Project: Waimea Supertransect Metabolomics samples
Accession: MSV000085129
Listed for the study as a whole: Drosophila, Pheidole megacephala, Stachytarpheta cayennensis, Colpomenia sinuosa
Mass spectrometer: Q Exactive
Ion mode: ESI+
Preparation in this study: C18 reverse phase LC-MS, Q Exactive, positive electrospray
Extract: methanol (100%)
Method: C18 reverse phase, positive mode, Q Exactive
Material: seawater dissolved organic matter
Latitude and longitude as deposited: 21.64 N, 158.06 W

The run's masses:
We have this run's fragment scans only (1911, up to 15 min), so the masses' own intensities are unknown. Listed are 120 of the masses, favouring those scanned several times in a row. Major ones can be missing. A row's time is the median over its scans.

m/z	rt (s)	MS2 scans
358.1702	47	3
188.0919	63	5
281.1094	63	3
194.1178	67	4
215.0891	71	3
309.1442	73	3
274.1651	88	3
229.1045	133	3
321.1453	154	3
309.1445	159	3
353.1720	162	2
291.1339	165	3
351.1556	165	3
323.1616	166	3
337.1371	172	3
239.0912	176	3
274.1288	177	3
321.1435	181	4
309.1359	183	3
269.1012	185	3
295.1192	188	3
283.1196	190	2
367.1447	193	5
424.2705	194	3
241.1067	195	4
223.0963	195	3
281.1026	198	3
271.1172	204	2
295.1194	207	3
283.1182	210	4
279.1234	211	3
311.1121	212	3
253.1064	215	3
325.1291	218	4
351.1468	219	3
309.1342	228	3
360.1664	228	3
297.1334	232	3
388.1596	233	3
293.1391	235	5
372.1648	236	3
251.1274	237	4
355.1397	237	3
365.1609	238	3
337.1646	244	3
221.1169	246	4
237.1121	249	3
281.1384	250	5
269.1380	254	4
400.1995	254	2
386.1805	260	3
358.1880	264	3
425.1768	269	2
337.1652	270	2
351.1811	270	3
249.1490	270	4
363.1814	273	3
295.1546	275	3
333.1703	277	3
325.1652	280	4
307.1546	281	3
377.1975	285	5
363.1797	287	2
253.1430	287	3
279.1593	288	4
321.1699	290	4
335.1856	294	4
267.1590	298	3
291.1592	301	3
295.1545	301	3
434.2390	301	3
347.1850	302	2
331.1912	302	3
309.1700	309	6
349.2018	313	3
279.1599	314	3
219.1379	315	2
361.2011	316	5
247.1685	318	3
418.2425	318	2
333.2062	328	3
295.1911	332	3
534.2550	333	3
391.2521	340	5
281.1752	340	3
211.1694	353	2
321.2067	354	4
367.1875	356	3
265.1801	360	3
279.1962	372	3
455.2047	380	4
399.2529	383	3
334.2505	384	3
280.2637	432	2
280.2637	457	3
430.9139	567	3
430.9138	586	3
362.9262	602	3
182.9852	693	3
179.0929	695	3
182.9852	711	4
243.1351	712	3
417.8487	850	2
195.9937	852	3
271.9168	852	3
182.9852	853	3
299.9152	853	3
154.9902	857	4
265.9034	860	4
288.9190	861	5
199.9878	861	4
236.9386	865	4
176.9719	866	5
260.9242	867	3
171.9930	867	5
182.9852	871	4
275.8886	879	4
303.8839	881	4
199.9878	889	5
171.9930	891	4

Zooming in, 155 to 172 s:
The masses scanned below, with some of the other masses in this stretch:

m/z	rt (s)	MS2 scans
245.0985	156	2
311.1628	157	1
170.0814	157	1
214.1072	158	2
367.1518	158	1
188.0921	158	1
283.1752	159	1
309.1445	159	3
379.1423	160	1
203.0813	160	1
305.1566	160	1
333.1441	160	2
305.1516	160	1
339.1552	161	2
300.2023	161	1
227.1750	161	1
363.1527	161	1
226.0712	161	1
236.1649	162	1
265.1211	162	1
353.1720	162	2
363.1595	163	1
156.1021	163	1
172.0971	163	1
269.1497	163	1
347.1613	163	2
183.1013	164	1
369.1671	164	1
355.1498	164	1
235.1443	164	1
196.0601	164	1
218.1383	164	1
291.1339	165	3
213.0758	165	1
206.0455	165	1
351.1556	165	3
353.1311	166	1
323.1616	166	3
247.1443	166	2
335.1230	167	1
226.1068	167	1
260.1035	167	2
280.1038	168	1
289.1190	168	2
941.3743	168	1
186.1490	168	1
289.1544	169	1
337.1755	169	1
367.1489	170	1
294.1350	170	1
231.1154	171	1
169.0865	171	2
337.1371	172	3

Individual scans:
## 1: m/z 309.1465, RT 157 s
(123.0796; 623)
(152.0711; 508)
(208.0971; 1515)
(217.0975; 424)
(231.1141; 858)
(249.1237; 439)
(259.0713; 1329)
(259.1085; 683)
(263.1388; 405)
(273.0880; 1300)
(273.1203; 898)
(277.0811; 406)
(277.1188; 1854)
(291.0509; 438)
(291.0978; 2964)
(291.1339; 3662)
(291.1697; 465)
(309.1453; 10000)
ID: Composition C15H21N2O5+; not identified further. Confidence 1.00.
Peaks: m/z 309.1453 precursor | m/z 291.1339 C15H19N2O4+ (loss of H2O) | m/z 277.1188 C14H17N2O4+ (loss of CH4O) | m/z 263.1388 C14H19N2O3+ (loss of CH2O2) | m/z 259.1085 C14H15N2O3+ | m/z 249.1237 C13H17N2O3+ (loss of C2H4O2) | m/z 231.1141 C13H15N2O2+ (loss of C2H6O3) | m/z 217.0975 C12H13N2O2+ (loss of C3H8O3) | m/z 208.0971 C11H14NO3+ (loss of C4H7NO2) | m/z 152.0711 C8H10NO2+ (loss of C7H11NO3)

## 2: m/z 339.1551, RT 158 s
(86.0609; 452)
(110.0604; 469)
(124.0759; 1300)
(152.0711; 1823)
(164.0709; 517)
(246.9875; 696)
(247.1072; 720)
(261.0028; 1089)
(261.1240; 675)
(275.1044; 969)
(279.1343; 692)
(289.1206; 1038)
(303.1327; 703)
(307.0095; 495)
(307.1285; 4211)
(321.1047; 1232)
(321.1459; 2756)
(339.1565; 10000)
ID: Composition C16H23N2O6+; not identified further. Confidence 0.99.
Peaks: m/z 339.1565 precursor | m/z 321.1459 C16H21N2O5+ (loss of H2O) | m/z 289.1206 C15H17N2O4+ | m/z 279.1343 C14H19N2O4+ (loss of C2H4O2) | m/z 275.1044 C14H15N2O4+ | m/z 261.1240 C14H17N2O3+ (loss of C2H6O3) | m/z 164.0709 C9H10NO2+ (loss of C7H13NO4) | m/z 152.0711 C8H10NO2+ (loss of C8H13NO4) | m/z 124.0759 C7H10NO+ | m/z 110.0604 C6H8NO+ | m/z 86.0609 C4H8NO+

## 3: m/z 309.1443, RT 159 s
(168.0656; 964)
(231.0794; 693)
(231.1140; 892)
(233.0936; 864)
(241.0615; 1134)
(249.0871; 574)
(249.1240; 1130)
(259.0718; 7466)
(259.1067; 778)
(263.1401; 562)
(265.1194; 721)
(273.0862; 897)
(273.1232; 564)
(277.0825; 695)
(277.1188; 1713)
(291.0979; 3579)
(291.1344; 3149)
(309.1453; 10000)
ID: Composition C15H21N2O5+; not identified further.

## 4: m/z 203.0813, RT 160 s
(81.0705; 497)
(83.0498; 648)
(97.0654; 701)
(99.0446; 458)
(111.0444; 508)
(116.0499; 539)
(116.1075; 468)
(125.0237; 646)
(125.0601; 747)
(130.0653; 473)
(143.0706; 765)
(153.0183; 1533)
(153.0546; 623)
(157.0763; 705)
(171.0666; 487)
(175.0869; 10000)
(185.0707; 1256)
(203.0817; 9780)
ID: Composition C11H11N2O2+; not identified further. Confidence 1.00.
Peaks: m/z 203.0817 precursor | m/z 185.0707 C11H9N2O+ (loss of H2O) | m/z 175.0869 C10H11N2O+ (loss of CO) | m/z 157.0763 C10H9N2+ (loss of CH2O2) | m/z 130.0653 C9H8N+ (loss of C2H3NO2) | m/z 125.0601 C7H9O2+ (loss of C4H2N2) | m/z 116.0499 C8H6N+ (loss of C3H5NO2) | m/z 111.0444 C6H7O2+ (loss of C5H4N2) | m/z 99.0446 C5H7O2+ (loss of C6H4N2) | m/z 83.0498 C5H7O+ (loss of C6H4N2O)

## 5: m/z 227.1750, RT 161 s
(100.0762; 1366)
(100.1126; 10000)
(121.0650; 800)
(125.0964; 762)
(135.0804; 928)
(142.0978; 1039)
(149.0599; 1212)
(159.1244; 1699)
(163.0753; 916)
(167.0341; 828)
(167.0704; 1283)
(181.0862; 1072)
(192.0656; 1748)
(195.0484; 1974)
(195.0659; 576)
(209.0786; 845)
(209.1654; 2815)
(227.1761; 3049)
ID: Best ion formula, uncertain: C12H23N2O2+. Confidence 0.83.
Peaks: m/z 227.1761 precursor | m/z 209.1654 C12H21N2O+ (loss of H2O) | m/z 135.0804 C9H11O+ | m/z 125.0964 C8H13O+ (loss of C4H10N2O) | m/z 121.0650 C8H9O+ | m/z 100.1126 C6H14N+ (loss of C6H9NO2) | m/z 100.0762 C5H10NO+ (loss of C7H13NO)

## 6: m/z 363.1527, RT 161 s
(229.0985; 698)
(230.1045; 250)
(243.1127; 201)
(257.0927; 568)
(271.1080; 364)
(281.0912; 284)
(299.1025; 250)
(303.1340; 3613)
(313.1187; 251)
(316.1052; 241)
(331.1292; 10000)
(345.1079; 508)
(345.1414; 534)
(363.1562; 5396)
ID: C18H23N2O6+; most likely C18H22N2O6 as [M+H]+. No structure assigned. Confidence 0.98.
Peaks: m/z 363.1562 precursor | m/z 331.1292 C17H19N2O5+ (loss of CH4O) | m/z 303.1340 C16H19N2O4+ (loss of C2H4O2) | m/z 257.0927 C14H13N2O3+ (loss of C4H10O3) | m/z 229.0985 C13H13N2O2+ (loss of C5H10O4)

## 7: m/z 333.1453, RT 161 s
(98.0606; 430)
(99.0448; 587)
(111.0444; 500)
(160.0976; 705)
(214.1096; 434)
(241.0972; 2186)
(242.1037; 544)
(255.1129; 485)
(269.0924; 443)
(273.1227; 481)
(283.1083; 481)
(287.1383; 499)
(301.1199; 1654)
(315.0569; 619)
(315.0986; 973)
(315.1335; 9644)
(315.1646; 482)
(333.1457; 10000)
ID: C17H21N2O5+; most likely C17H20N2O5 as [M+H]+. No structure assigned.

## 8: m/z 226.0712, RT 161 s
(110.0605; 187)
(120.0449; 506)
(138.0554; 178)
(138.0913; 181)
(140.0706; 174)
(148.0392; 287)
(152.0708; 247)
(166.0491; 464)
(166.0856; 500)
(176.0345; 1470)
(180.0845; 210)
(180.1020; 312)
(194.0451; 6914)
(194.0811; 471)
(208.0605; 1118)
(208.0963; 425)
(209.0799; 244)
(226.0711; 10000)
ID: C10H12NO5+; most likely C10H11NO5 as [M+H]+. No structure assigned. Confidence 0.94.
Peaks: m/z 226.0711 precursor | m/z 208.0605 C10H10NO4+ (loss of H2O) | m/z 194.0451 C9H8NO4+ (loss of CH4O) | m/z 176.0345 C9H6NO3+ | m/z 148.0392 C8H6NO2+ (loss of C2H6O3) | m/z 120.0449 C7H6NO+ (loss of C3H6O4)

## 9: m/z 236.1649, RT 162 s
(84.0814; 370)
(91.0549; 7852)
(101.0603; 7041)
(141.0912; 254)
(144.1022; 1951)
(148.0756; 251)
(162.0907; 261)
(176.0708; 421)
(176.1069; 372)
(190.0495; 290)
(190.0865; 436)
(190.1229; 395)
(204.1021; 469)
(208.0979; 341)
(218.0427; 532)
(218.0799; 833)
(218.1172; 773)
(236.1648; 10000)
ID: Composition C14H22NO2+; not identified further. Confidence 0.99.
Candidates, with the chance of each: benzyl-(4-methoxy-4-oxobutyl)-dimethylazanium, COC(=O)CCC[N+](C)(C)Cc1ccccc1 as [M]+ 0.24 | 5-(1-phenylpropan-2-ylamino)pentanoic acid, CC(Cc1ccccc1)NCCCCC(=O)O as [M+H]+ 0.05 | other 0.71
Peaks: m/z 236.1648 precursor | m/z 190.1229 C12H16NO+ (loss of C2H6O) | m/z 176.1069 C11H14NO+ (loss of C3H8O) | m/z 144.1022 C7H14NO2+ (loss of C7H8) | m/z 101.0603 C5H9O2+ (loss of C9H13N) | m/z 91.0549 C7H7+ (loss of C7H15NO2) | m/z 84.0814 C5H10N+ (loss of C9H12O2)

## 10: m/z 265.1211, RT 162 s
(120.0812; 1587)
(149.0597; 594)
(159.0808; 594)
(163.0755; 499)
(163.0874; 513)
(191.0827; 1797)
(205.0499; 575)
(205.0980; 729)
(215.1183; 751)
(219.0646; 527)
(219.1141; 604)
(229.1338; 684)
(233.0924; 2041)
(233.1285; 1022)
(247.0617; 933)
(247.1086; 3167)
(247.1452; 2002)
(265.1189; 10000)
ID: By mass alone: 120.0812 C8H10N+.

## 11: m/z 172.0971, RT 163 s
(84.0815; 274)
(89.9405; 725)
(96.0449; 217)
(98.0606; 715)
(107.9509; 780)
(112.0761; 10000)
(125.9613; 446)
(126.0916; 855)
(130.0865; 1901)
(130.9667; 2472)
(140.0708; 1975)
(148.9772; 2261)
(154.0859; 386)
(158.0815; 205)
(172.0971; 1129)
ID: C8H14NO3+; most likely C8H13NO3 as [M+H]+. No structure assigned. Confidence 0.91.
Peaks: m/z 172.0971 precursor | m/z 140.0708 C7H10NO2+ (loss of CH4O) | m/z 130.0865 C6H12NO2+ (loss of C2H2O) | m/z 126.0916 C7H12NO+ (loss of CH2O2) | m/z 112.0761 C6H10NO+ (loss of C2H4O2) | m/z 98.0606 C5H8NO+ (loss of C3H6O2)

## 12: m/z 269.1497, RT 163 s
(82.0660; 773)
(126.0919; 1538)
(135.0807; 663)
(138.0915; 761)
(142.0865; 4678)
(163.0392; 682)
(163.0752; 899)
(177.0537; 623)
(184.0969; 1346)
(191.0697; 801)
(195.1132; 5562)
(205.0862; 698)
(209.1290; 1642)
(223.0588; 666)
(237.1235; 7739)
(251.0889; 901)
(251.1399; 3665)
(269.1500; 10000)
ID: Best ion formula, uncertain: C13H21N2O4+. Confidence 0.85.
Peaks: m/z 269.1500 precursor | m/z 251.1399 C13H19N2O3+ (loss of H2O) | m/z 237.1235 C12H17N2O3+ (loss of CH4O) | m/z 209.1290 C11H17N2O2+ (loss of C2H4O2) | m/z 205.0862 C12H13O3+ | m/z 195.1132 C10H15N2O2+ (loss of C3H6O2) | m/z 184.0969 C9H14NO3+ (loss of C4H7NO) | m/z 163.0752 C10H11O2+ (loss of C3H10N2O2) | m/z 142.0865 C7H12NO2+ (loss of C6H9NO2) | m/z 138.0915 C8H12NO+ (loss of C5H9NO3) | m/z 135.0807 C9H11O+ (loss of C4H10N2O3) | m/z 126.0919 C7H12NO+ (loss of C6H9NO3) | m/z 82.0660 C5H8N+ (loss of C8H13NO4)

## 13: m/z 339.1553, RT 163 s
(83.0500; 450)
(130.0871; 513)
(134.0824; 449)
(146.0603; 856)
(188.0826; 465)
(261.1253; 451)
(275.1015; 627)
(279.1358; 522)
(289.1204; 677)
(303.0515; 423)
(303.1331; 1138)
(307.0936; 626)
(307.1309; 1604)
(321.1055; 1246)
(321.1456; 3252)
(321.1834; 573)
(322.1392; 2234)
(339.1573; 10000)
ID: Best ion formula, uncertain: C16H23N2O6+. Confidence 0.60.
Peaks: m/z 339.1573 precursor | m/z 321.1456 C16H21N2O5+ (loss of H2O) | m/z 307.1309 C15H19N2O5+ (loss of CH4O) | m/z 289.1204 C15H17N2O4+ | m/z 279.1358 C14H19N2O4+ (loss of C2H4O2) | m/z 261.1253 C14H17N2O3+ (loss of C2H6O3) | m/z 146.0603 C9H8NO+ (loss of C7H15NO5) | m/z 134.0824 C5H12NO3+ | m/z 130.0871 C6H12NO2+ | m/z 83.0500 C5H7O+

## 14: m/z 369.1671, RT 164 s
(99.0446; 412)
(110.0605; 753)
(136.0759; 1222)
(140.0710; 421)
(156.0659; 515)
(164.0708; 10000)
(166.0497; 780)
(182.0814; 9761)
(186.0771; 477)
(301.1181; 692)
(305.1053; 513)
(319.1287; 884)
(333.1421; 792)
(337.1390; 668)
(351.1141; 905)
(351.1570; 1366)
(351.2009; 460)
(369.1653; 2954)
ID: Losses from the precursor: H2O to 351.1570. By mass alone: 110.0605 C6H8NO+.

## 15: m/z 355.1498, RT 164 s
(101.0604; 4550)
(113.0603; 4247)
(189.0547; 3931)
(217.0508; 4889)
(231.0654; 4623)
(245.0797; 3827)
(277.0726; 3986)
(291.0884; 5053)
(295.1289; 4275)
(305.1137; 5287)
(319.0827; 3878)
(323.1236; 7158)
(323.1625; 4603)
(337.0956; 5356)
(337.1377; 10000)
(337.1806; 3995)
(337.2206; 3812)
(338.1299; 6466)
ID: Best ion formula, uncertain: C16H23N2O7+. This ion alone may not settle the call. Confidence 0.83.
Peaks: m/z 323.1236 C15H19N2O6+ (loss of CH4O) | m/z 305.1137 C15H17N2O5+ | m/z 295.1289 C14H19N2O5+ (loss of C2H4O2) | m/z 291.0884 C15H15O6+ | m/z 277.0726 C14H13O6+ | m/z 231.0654 C13H11O4+ | m/z 189.0547 C11H9O3+ (loss of C5H14N2O4) | m/z 113.0603 C6H9O2+ | m/z 101.0604 C5H9O2+

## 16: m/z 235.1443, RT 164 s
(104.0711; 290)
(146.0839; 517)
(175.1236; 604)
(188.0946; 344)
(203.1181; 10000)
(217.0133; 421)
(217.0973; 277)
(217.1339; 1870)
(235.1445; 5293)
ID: Composition C13H19N2O2+; not identified further. Confidence 1.00.
Peaks: m/z 235.1445 precursor | m/z 217.1339 C13H17N2O+ (loss of H2O) | m/z 203.1181 C12H15N2O+ (loss of CH4O) | m/z 175.1236 C11H15N2+ (loss of C2H4O2)

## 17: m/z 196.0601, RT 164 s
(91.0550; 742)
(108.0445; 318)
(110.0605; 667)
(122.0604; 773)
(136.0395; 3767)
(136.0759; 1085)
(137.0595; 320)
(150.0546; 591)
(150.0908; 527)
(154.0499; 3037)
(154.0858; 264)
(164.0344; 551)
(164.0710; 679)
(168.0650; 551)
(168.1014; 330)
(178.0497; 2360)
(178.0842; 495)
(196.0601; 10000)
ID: C9H10NO4+; most likely C9H9NO4 as [M+H]+. No structure assigned. Confidence 0.95.
Peaks: m/z 196.0601 precursor | m/z 178.0497 C9H8NO3+ (loss of H2O) | m/z 164.0344 C8H6NO3+ (loss of CH4O) | m/z 154.0499 C7H8NO3+ (loss of C2H2O) | m/z 150.0546 C8H8NO2+ (loss of CH2O2) | m/z 137.0595 C8H9O2+ (loss of CHNO2) | m/z 136.0395 C7H6NO2+ (loss of C2H4O2) | m/z 122.0604 C7H8NO+ (loss of C2H2O3) | m/z 110.0605 C6H8NO+ (loss of C3H2O3) | m/z 108.0445 C6H6NO+ (loss of C3H4O3) | m/z 91.0550 C7H7+ (loss of C2H3NO4)

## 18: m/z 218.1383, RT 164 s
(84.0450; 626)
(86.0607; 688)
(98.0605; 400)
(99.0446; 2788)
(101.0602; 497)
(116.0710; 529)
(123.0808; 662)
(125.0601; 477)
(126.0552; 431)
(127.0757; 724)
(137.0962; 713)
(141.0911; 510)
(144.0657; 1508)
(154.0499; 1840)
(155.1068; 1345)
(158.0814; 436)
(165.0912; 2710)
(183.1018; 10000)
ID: C10H20NO4+; most likely C10H16O4 as [M+NH4]+. No structure assigned. Confidence 0.95.
Candidates for C10H16O4 [M+NH4]+, with the chance of each: 6,9-dioxo-decanoic acid, CC(=O)CCC(=O)CCCCC(=O)O 0.44 | other 0.56
Peaks: m/z 183.1018 C10H15O3+ (loss of H2O + NH3) | m/z 165.0912 C10H13O2+ (loss of 2 H2O + NH3) | m/z 158.0814 C7H12NO3+ (loss of C3H8O) | m/z 155.1068 C9H15O2+ (loss of CH5NO2) | m/z 141.0911 C8H13O2+ (loss of C2H7NO2) | m/z 137.0962 C9H13O+ | m/z 127.0757 C7H11O2+ (loss of C3H9NO2) | m/z 125.0601 C7H9O2+ | m/z 123.0808 C8H11O+ | m/z 101.0602 C5H9O2+ (loss of C5H11NO2) | m/z 99.0446 C5H7O2+ (loss of C5H13NO2)

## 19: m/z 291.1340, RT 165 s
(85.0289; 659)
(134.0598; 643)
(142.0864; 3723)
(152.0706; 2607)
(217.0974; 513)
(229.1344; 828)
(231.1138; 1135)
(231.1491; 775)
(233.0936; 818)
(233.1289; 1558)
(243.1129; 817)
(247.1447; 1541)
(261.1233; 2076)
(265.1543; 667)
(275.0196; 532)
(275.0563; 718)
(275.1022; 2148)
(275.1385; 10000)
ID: Composition C15H19N2O4+; not identified further. A better scan would help confirm this. Confidence 0.92.
Peaks: m/z 261.1233 C14H17N2O3+ (loss of CH2O) | m/z 247.1447 C14H19N2O2+ (loss of CO2) | m/z 243.1129 C14H15N2O2+ (loss of CH4O2) | m/z 233.1289 C13H17N2O2+ (loss of C2H2O2) | m/z 233.0936 C12H13N2O3+ (loss of C3H6O) | m/z 231.1138 C13H15N2O2+ (loss of C2H4O2) | m/z 229.1344 C14H17N2O+ (loss of CH2O3) | m/z 217.0974 C12H13N2O2+ (loss of C3H6O2) | m/z 152.0706 C8H10NO2+ (loss of C7H9NO2) | m/z 142.0864 C7H12NO2+ (loss of C8H7NO2) | m/z 134.0598 C8H8NO+ (loss of C7H11NO3) | m/z 85.0289 C4H5O2+

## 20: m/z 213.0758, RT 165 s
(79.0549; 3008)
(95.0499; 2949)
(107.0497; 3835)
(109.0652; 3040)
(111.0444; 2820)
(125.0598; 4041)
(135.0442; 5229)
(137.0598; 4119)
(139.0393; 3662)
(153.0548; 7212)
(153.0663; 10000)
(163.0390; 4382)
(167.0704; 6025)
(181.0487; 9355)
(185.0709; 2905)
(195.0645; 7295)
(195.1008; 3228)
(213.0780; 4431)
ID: C10H13O5+; most likely C10H12O5 as [M+H]+. No structure assigned. Confidence 0.75.
Peaks: m/z 213.0780 precursor | m/z 167.0704 C9H11O3+ (loss of CH2O2) | m/z 163.0390 C9H7O3+ | m/z 153.0548 C8H9O3+ (loss of C2H4O2) | m/z 139.0393 C7H7O3+ (loss of C3H6O2) | m/z 137.0598 C8H9O2+ (loss of C2H4O3) | m/z 135.0442 C8H7O2+ (loss of C2H6O3) | m/z 125.0598 C7H9O2+ (loss of C3H4O3) | m/z 111.0444 C6H7O2+ (loss of C4H6O3) | m/z 109.0652 C7H9O+ (loss of C3H4O4) | m/z 107.0497 C7H7O+ (loss of C3H6O4) | m/z 95.0499 C6H7O+ (loss of C4H6O4) | m/z 79.0549 C6H7+ (loss of C4H6O5)

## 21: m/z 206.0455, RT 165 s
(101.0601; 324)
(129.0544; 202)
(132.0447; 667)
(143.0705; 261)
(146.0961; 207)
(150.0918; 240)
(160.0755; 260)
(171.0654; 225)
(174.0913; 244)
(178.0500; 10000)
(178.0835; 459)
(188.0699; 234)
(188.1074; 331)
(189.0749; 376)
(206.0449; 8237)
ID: Formula candidates: C10H8NO4+, score 0.72. If right, neutral C10H7NO4, [M+H]+. Assuming C10H8NO4+: fragment formulas: 178.0500 C9H8NO3+, 132.0447 C8H6NO+.

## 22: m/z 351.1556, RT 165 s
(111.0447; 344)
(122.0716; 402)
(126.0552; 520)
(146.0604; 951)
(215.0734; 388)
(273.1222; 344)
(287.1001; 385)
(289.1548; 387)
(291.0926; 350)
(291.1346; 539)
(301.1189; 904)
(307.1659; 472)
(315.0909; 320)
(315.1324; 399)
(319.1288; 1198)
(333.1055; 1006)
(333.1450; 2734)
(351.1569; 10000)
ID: Likely calcium adduct ion: CaC14H28N2O4Na+. Confidence 0.51.

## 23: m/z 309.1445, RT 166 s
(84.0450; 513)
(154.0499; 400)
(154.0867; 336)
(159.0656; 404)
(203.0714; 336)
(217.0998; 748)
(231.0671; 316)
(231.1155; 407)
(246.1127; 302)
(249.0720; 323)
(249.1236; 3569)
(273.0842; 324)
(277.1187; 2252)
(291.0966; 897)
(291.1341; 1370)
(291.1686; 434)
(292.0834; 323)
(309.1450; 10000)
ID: Best ion formula, uncertain: C15H21N2O5+. Confidence 0.58.
Peaks: m/z 309.1450 precursor | m/z 291.1341 C15H19N2O4+ (loss of H2O) | m/z 277.1187 C14H17N2O4+ (loss of CH4O) | m/z 249.1236 C13H17N2O3+ (loss of C2H4O2) | m/z 246.1127 C14H16NO3+ (loss of CH5NO2) | m/z 231.0671 C13H11O4+ | m/z 203.0714 C12H11O3+ (loss of C3H10N2O2) | m/z 159.0656 C7H11O4+ (loss of C8H10N2O) | m/z 154.0867 C8H12NO2+ (loss of C7H9NO3) | m/z 154.0499 C7H8NO3+ (loss of C8H13NO2) | m/z 84.0450 C4H6NO+

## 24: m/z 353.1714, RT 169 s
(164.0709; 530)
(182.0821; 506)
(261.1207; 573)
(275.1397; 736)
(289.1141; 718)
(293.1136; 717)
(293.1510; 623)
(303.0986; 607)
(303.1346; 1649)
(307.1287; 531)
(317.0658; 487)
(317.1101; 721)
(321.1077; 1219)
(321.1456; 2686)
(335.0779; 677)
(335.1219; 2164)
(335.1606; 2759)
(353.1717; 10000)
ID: Best ion formula, uncertain: C17H25N2O6+. A better scan would help confirm this. Confidence 0.72.
Peaks: m/z 353.1717 precursor | m/z 335.1606 C17H23N2O5+ (loss of H2O) | m/z 321.1456 C16H21N2O5+ (loss of CH4O) | m/z 307.1287 C15H19N2O5+ (loss of C2H6O) | m/z 303.1346 C16H19N2O4+ | m/z 293.1510 C15H21N2O4+ (loss of C2H4O2) | m/z 293.1136 C14H17N2O5+ (loss of C3H8O) | m/z 275.1397 C15H19N2O3+ (loss of C2H6O3) | m/z 182.0821 C9H12NO3+ (loss of C8H13NO3) | m/z 164.0709 C9H10NO2+ (loss of C8H15NO4)

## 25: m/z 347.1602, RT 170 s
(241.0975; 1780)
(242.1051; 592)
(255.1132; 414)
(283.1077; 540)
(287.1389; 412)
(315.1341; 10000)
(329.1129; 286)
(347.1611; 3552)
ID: [M+H]+ of C18H22N2O5; a weak lead is COc1cc(-c2nc3c(n2O)C(=O)CC(C)(C)C3)cc(OC)c1OC or something close to it. Confidence 0.52.
Peaks: m/z 347.1611 precursor | m/z 315.1341 C17H19N2O4+ (loss of CH4O) | m/z 287.1389 C16H19N2O3+ (loss of C2H4O2) | m/z 283.1077 C16H15N2O3+ | m/z 255.1132 C15H15N2O2+ (loss of C3H8O3) | m/z 241.0975 C14H13N2O2+ (loss of C4H10O3)

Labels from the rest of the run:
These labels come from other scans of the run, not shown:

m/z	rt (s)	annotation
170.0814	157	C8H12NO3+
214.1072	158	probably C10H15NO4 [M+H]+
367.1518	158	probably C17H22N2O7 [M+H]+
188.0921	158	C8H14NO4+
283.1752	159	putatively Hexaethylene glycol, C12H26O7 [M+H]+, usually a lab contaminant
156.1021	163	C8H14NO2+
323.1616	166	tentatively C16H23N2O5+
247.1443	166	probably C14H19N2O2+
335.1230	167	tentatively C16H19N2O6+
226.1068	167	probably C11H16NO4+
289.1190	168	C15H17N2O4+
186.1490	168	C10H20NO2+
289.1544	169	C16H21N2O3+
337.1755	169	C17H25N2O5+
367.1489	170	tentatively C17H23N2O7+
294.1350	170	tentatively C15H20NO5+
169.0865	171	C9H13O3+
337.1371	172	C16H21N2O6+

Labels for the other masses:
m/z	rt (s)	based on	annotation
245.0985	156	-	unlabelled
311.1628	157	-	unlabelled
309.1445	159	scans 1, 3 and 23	C15H21N2O5+
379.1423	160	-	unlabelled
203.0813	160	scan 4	C11H11N2O2+
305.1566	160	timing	probably [M+Na]+ of the molecule that gives 283.1752 (putatively Hexaethylene glycol), usually a lab contaminant
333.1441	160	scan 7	probably C17H20N2O5 [M+H]+
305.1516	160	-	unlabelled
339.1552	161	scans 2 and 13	C16H23N2O6+
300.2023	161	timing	probably [M+NH4]+ of the molecule that gives 283.1752 (putatively Hexaethylene glycol), usually a lab contaminant
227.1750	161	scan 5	tentatively C12H23N2O2+
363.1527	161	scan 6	probably C18H22N2O6 [M+H]+
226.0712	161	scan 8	probably C10H11NO5 [M+H]+
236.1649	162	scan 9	C14H22NO2+
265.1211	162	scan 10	unlabelled
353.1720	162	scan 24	tentatively C17H25N2O6+
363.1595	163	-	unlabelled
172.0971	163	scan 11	probably C8H13NO3 [M+H]+
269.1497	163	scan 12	tentatively C13H21N2O4+
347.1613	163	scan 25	tentatively COc1cc(-c2nc3c(n2O)C(=O)CC(C)(C)C3)cc(OC)c1OC or an isomer, C18H22N2O5 [M+H]+
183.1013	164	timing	probably [M+H-H2O]+ of the molecule that gives 218.1383 (C10H16O4)
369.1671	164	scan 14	unlabelled
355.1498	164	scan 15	tentatively C16H23N2O7+
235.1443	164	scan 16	C13H19N2O2+
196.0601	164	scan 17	probably C9H9NO4 [M+H]+
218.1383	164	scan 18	probably C10H16O4 [M+NH4]+
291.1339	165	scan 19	probably C15H19N2O4+
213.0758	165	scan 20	probably C10H12O5 [M+H]+
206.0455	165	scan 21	unlabelled
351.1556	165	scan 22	probably a calcium adduct ion
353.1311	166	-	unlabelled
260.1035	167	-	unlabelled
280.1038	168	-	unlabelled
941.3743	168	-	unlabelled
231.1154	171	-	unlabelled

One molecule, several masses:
- At 159 s, 3 masses probably come from one molecule, putatively Hexaethylene glycol (C12H26O7), usually a lab contaminant: 283.1752 [M+H]+, 305.1566 [M+Na]+ and 300.2023 [M+NH4]+.
- At 164 s, 2 masses probably come from one molecule, C10H16O4: 218.1383 [M+NH4]+ and 183.1013 [M+H-H2O]+.